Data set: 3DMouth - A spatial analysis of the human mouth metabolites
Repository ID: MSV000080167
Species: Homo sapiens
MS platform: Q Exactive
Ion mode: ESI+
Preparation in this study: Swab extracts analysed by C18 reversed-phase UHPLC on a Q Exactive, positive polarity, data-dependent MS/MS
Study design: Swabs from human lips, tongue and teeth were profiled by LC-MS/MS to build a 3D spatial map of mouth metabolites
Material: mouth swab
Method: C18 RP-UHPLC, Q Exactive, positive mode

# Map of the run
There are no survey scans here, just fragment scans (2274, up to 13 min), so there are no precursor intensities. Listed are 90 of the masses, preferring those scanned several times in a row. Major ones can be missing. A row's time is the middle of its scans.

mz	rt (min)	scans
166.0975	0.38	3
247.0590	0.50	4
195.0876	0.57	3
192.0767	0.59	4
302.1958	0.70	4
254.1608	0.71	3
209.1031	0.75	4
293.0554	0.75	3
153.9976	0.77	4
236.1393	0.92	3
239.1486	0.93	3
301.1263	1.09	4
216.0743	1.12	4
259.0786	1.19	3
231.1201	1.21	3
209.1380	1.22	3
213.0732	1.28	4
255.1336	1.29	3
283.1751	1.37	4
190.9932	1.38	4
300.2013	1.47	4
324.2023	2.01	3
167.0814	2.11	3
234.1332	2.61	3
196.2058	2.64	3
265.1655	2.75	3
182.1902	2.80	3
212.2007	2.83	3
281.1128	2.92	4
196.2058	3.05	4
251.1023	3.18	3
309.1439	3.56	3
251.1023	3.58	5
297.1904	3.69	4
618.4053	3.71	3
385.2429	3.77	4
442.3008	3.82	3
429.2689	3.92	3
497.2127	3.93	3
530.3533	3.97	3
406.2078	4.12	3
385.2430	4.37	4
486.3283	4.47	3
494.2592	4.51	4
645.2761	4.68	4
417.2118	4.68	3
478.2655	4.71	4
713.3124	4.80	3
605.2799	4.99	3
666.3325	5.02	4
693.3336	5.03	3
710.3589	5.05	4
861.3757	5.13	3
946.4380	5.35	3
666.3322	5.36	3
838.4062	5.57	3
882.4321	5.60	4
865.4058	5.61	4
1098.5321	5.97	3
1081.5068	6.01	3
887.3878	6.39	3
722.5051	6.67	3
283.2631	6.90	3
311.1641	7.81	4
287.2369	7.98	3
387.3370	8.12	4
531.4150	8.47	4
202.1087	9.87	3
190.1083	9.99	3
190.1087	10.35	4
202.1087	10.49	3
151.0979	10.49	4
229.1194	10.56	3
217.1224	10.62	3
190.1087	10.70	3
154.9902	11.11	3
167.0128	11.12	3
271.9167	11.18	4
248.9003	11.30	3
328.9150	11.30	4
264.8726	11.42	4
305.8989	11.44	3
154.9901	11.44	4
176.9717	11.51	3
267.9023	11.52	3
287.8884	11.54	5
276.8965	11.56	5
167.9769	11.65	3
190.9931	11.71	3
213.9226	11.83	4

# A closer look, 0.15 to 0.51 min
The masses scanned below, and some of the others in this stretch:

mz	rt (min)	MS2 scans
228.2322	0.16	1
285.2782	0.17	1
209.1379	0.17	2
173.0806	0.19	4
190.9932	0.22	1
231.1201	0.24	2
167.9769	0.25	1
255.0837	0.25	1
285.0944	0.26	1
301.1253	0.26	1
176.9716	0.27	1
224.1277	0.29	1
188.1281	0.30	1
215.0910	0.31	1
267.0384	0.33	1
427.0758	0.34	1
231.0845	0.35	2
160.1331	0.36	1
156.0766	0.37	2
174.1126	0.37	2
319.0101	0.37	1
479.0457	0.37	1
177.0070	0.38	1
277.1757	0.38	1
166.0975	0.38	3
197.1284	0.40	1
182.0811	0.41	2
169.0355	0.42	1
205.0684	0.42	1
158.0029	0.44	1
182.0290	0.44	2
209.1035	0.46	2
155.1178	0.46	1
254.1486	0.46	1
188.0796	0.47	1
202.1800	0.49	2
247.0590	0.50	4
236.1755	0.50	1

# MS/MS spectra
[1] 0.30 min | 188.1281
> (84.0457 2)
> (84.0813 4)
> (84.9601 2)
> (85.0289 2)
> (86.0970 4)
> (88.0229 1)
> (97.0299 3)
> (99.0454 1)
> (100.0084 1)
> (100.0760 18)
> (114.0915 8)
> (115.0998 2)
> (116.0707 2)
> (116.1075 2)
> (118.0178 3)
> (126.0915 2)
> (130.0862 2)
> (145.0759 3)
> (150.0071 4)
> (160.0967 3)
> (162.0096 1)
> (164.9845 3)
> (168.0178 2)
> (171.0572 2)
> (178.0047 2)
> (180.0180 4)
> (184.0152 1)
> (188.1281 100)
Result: Likely formula C9H17NO3 ([M+H]+, ion C9H18NO3+). Estimated probability 0.89.
Assigned peaks:
- 84.0813 = C5H10N+
- 85.0289 = C4H5O2+
- 86.0970 = C5H12N+
- 100.0760 = C5H10NO+ (loss of C4H8O2)
- 114.0915 = C6H12NO+ (loss of C3H6O2)
- 116.0707 = C5H10NO2+ (loss of C4H8O)
- 116.1075 = C6H14NO+ (loss of C3H4O2)
- 126.0915 = C7H12NO+ (loss of C2H6O2)
- 130.0862 = C6H12NO2+ (loss of C3H6O)
- 160.0967 = C7H14NO3+ (loss of C2H4)
- 188.1281 = precursor

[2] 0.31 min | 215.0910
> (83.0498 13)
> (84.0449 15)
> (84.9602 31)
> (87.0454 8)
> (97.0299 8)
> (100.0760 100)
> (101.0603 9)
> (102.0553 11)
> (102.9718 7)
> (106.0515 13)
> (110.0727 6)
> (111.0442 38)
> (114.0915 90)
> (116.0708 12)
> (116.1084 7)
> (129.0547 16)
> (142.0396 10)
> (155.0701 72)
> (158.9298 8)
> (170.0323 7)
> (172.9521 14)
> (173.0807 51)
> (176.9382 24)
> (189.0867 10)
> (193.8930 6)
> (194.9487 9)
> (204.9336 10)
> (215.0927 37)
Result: Ion formula probably C10H15O5+. Another ion of the same compound would help confirm this.

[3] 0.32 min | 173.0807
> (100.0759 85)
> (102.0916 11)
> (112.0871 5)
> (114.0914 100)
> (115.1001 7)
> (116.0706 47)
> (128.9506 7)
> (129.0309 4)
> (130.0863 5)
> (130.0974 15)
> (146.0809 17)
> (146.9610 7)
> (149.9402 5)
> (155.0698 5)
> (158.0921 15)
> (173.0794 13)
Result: Ion formula C8H13O4+; adduct and structure open. A better scan would help confirm this. Some main peaks are unassigned, so the spectrum may be mixed.

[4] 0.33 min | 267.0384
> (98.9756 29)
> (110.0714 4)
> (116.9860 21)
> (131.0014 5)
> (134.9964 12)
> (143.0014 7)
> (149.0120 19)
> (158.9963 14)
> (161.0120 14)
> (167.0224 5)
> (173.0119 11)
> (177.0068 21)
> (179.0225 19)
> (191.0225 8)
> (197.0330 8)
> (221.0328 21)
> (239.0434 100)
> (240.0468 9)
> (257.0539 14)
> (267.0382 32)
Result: Likely metal adduct ion. Estimated probability 0.75.

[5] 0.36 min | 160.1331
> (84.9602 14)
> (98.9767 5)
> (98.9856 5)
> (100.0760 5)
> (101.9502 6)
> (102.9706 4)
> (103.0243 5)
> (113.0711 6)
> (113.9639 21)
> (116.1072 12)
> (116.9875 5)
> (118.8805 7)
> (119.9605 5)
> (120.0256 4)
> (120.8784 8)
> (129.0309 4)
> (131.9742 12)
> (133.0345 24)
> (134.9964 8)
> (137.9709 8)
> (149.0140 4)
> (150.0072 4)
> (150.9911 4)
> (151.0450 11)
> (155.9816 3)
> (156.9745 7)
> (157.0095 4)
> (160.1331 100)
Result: Ion formula probably C8H18NO2+.

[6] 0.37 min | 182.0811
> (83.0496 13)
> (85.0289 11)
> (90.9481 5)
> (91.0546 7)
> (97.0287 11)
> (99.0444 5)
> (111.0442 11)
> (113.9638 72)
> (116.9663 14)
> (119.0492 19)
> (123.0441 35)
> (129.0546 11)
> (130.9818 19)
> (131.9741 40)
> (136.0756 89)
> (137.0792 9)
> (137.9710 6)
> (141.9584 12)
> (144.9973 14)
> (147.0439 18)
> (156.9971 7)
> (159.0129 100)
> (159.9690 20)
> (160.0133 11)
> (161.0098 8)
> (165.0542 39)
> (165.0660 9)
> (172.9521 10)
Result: Ion formula C9H12NO3+; adduct and structure open. Some main peaks are unassigned, so the spectrum may be mixed.

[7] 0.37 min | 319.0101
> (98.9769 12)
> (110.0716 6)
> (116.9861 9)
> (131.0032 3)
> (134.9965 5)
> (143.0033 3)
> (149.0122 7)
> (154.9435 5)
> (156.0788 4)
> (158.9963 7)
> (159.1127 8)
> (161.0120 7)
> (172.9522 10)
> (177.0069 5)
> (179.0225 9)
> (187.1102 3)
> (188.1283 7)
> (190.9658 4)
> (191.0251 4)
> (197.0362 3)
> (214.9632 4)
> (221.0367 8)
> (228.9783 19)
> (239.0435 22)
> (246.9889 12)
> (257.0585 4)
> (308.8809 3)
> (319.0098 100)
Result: Precursor loses HPO3 to 239.0435, C6H10O4 to 172.9522. Formula: undetermined. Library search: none.

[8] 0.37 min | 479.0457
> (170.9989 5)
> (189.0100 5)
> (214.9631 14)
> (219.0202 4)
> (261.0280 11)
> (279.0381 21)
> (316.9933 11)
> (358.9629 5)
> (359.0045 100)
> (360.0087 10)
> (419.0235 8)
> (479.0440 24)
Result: Likely inorganic or metal-containing ion. A better scan would help confirm this. Estimated probability 0.61.

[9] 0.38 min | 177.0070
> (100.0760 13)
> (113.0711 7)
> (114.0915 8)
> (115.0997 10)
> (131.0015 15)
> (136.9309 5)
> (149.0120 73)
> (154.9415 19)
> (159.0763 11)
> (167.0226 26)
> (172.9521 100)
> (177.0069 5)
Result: Likely metal adduct ion. Estimated probability 0.88.

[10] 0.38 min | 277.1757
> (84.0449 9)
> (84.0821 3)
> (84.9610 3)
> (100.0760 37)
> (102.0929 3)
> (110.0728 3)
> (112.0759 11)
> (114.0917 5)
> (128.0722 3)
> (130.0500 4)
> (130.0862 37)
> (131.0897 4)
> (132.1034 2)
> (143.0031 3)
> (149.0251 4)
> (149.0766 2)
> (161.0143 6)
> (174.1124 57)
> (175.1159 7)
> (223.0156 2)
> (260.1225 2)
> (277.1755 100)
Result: Likely formula C12H24N2O5 ([M+H]+, ion C12H25N2O5+). A better scan would help confirm this. Estimated probability 0.81.
Structure candidates for C12H24N2O5 [M+H]+, most likely first:
- [O-][N+]1(CCOCC[N+]2([O-])CCOCC2)CCOCC1 (in silico) (0.12)
- 4-[2-(2-morpholin-4-yloxyethoxy)ethoxy]morpholine, C(CON1CCOCC1)OCCON1CCOCC1 (0.03)
- other (0.85)
Assigned peaks:
- 84.0449 = C4H6NO+
- 100.0760 = C5H10NO+
- 112.0759 = C6H10NO+
- 114.0917 = C6H12NO+
- 130.0500 = C5H8NO3+
- 130.0862 = C6H12NO2+
- 174.1124 = C8H16NO3+
- 277.1755 = precursor

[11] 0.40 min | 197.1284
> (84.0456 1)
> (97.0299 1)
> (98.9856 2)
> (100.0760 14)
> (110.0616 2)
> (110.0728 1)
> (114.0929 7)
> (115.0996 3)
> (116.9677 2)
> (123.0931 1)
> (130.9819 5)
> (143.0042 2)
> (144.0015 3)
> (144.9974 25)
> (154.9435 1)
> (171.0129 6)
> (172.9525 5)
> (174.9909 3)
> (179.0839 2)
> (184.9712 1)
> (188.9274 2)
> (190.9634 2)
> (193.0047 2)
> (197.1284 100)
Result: Ion formula probably C10H17N2O2+. A better scan would help confirm this.

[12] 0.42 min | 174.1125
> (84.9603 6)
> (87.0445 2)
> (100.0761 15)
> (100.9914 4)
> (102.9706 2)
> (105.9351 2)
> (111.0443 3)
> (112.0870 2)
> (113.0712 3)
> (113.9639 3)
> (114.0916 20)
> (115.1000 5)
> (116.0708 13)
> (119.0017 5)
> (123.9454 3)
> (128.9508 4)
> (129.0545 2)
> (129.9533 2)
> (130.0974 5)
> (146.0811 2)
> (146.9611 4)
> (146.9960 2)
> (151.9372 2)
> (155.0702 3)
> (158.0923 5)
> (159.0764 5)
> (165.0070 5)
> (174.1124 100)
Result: Likely formula C8H15NO3 ([M+H]+, ion C8H16NO3+). Estimated probability 0.85.
Assigned peaks:
- 87.0445 = C4H7O2+ (loss of C4H9NO)
- 100.0761 = C5H10NO+ (loss of C3H6O2)
- 111.0443 = C6H7O2+
- 114.0916 = C6H12NO+ (loss of C2H4O2)
- 116.0708 = C5H10NO2+ (loss of C3H6O)
- 129.0545 = C6H9O3+ (loss of C2H7N)
- 146.0811 = C6H12NO3+ (loss of C2H4)
- 174.1124 = precursor

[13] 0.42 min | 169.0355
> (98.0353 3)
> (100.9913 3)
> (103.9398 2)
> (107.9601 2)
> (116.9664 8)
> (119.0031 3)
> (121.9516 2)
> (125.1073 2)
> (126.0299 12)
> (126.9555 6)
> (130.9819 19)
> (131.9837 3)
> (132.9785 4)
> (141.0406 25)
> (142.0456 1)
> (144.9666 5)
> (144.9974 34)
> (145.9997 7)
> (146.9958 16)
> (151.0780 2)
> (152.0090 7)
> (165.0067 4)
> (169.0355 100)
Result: Ion formula C5H5N4O3+; adduct and structure open.

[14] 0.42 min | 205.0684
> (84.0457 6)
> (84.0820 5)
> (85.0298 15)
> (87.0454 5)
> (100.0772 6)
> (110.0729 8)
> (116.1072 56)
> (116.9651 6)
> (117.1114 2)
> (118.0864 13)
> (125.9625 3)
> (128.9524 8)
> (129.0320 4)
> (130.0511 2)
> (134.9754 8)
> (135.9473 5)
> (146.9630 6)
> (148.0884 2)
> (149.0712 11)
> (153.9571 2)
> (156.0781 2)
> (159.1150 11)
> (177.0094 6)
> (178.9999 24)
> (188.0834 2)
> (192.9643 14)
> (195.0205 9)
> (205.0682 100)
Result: Ion formula probably C6H14NaO6+. A better scan would help confirm this. Some main peaks are unassigned, so the spectrum may be mixed.

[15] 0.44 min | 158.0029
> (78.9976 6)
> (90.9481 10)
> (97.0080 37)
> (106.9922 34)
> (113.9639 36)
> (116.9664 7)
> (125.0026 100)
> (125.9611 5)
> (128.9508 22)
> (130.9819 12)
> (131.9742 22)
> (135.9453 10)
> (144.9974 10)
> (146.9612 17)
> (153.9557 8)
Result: Likely inorganic or metal-containing ion. Estimated probability 0.80.

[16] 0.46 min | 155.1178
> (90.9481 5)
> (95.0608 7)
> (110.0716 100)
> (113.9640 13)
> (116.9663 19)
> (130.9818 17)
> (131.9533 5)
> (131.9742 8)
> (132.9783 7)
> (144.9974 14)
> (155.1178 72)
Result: Likely formula C8H14N2O ([M+H]+, ion C8H15N2O+).

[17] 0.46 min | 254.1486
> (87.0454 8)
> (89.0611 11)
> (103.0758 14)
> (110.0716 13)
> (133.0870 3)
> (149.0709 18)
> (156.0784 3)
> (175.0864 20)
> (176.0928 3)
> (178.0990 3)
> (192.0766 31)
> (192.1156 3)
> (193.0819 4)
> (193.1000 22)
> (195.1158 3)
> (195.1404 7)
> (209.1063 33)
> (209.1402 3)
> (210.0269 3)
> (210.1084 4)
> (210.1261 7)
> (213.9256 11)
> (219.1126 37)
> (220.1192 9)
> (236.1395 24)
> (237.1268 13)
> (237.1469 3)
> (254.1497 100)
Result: Precursor loses H2O to 236.1395, H2O + NH3 to 219.1126. Tentative formulas, best first: C12H20N3O3+, score 0.66. If right, neutral C12H19N3O3, [M+H]+. Assuming C12H20N3O3+: assigned product ions: 236.1395 C12H18N3O2+, 219.1126 C12H15N2O2+, 192.0766 C9H10N3O2+, 175.0864 C10H11N2O+, 149.0709 C8H9N2O+, 110.0716 C5H8N3+, 103.0758 C5H11O2+. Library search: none.

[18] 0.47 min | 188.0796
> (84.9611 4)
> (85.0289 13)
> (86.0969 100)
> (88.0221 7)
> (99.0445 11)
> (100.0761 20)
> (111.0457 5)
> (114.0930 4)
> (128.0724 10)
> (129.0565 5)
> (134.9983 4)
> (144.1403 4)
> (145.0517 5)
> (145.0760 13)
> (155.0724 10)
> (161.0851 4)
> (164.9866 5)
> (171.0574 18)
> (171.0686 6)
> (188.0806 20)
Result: Ion formula probably C8H11N3NaO+. Another ion of the same compound would help confirm this. Some main peaks are unassigned, so the spectrum may be mixed.

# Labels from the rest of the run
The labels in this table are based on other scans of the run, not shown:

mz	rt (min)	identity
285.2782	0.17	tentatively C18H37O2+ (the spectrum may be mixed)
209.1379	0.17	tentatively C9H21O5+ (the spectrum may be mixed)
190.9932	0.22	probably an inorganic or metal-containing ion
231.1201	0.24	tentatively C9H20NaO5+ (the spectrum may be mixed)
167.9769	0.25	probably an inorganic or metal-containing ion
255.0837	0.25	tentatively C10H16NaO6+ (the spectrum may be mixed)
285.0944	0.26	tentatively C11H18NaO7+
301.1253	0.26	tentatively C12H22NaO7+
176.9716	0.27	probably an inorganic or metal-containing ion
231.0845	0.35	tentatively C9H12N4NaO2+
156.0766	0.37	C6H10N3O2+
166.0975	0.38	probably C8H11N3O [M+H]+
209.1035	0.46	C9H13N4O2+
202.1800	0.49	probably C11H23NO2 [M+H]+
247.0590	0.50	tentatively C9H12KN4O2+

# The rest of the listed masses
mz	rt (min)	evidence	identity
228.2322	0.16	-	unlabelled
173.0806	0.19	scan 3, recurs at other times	probably C8H13O4+ (the spectrum may be mixed) (perhaps background, or a peak's tail)
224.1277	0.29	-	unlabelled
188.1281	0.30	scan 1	probably C9H17NO3 [M+H]+
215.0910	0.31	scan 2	tentatively C10H15O5+
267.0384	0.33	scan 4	probably a metal adduct ion
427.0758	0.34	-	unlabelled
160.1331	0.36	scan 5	tentatively C8H18NO2+
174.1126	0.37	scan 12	probably C8H15NO3 [M+H]+
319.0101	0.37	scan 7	unlabelled
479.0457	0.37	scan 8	probably an inorganic or metal-containing ion
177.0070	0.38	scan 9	probably a metal adduct ion
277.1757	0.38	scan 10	probably C12H24N2O5 [M+H]+
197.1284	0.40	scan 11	tentatively C10H17N2O2+
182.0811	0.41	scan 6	probably C9H12NO3+ (the spectrum may be mixed)
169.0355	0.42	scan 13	probably C5H5N4O3+
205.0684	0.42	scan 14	tentatively C6H14NaO6+ (the spectrum may be mixed)
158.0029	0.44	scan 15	probably an inorganic or metal-containing ion
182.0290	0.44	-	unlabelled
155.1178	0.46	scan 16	probably C8H14N2O [M+H]+
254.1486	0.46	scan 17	unlabelled
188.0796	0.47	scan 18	tentatively C8H11N3NaO+ (the spectrum may be mixed)
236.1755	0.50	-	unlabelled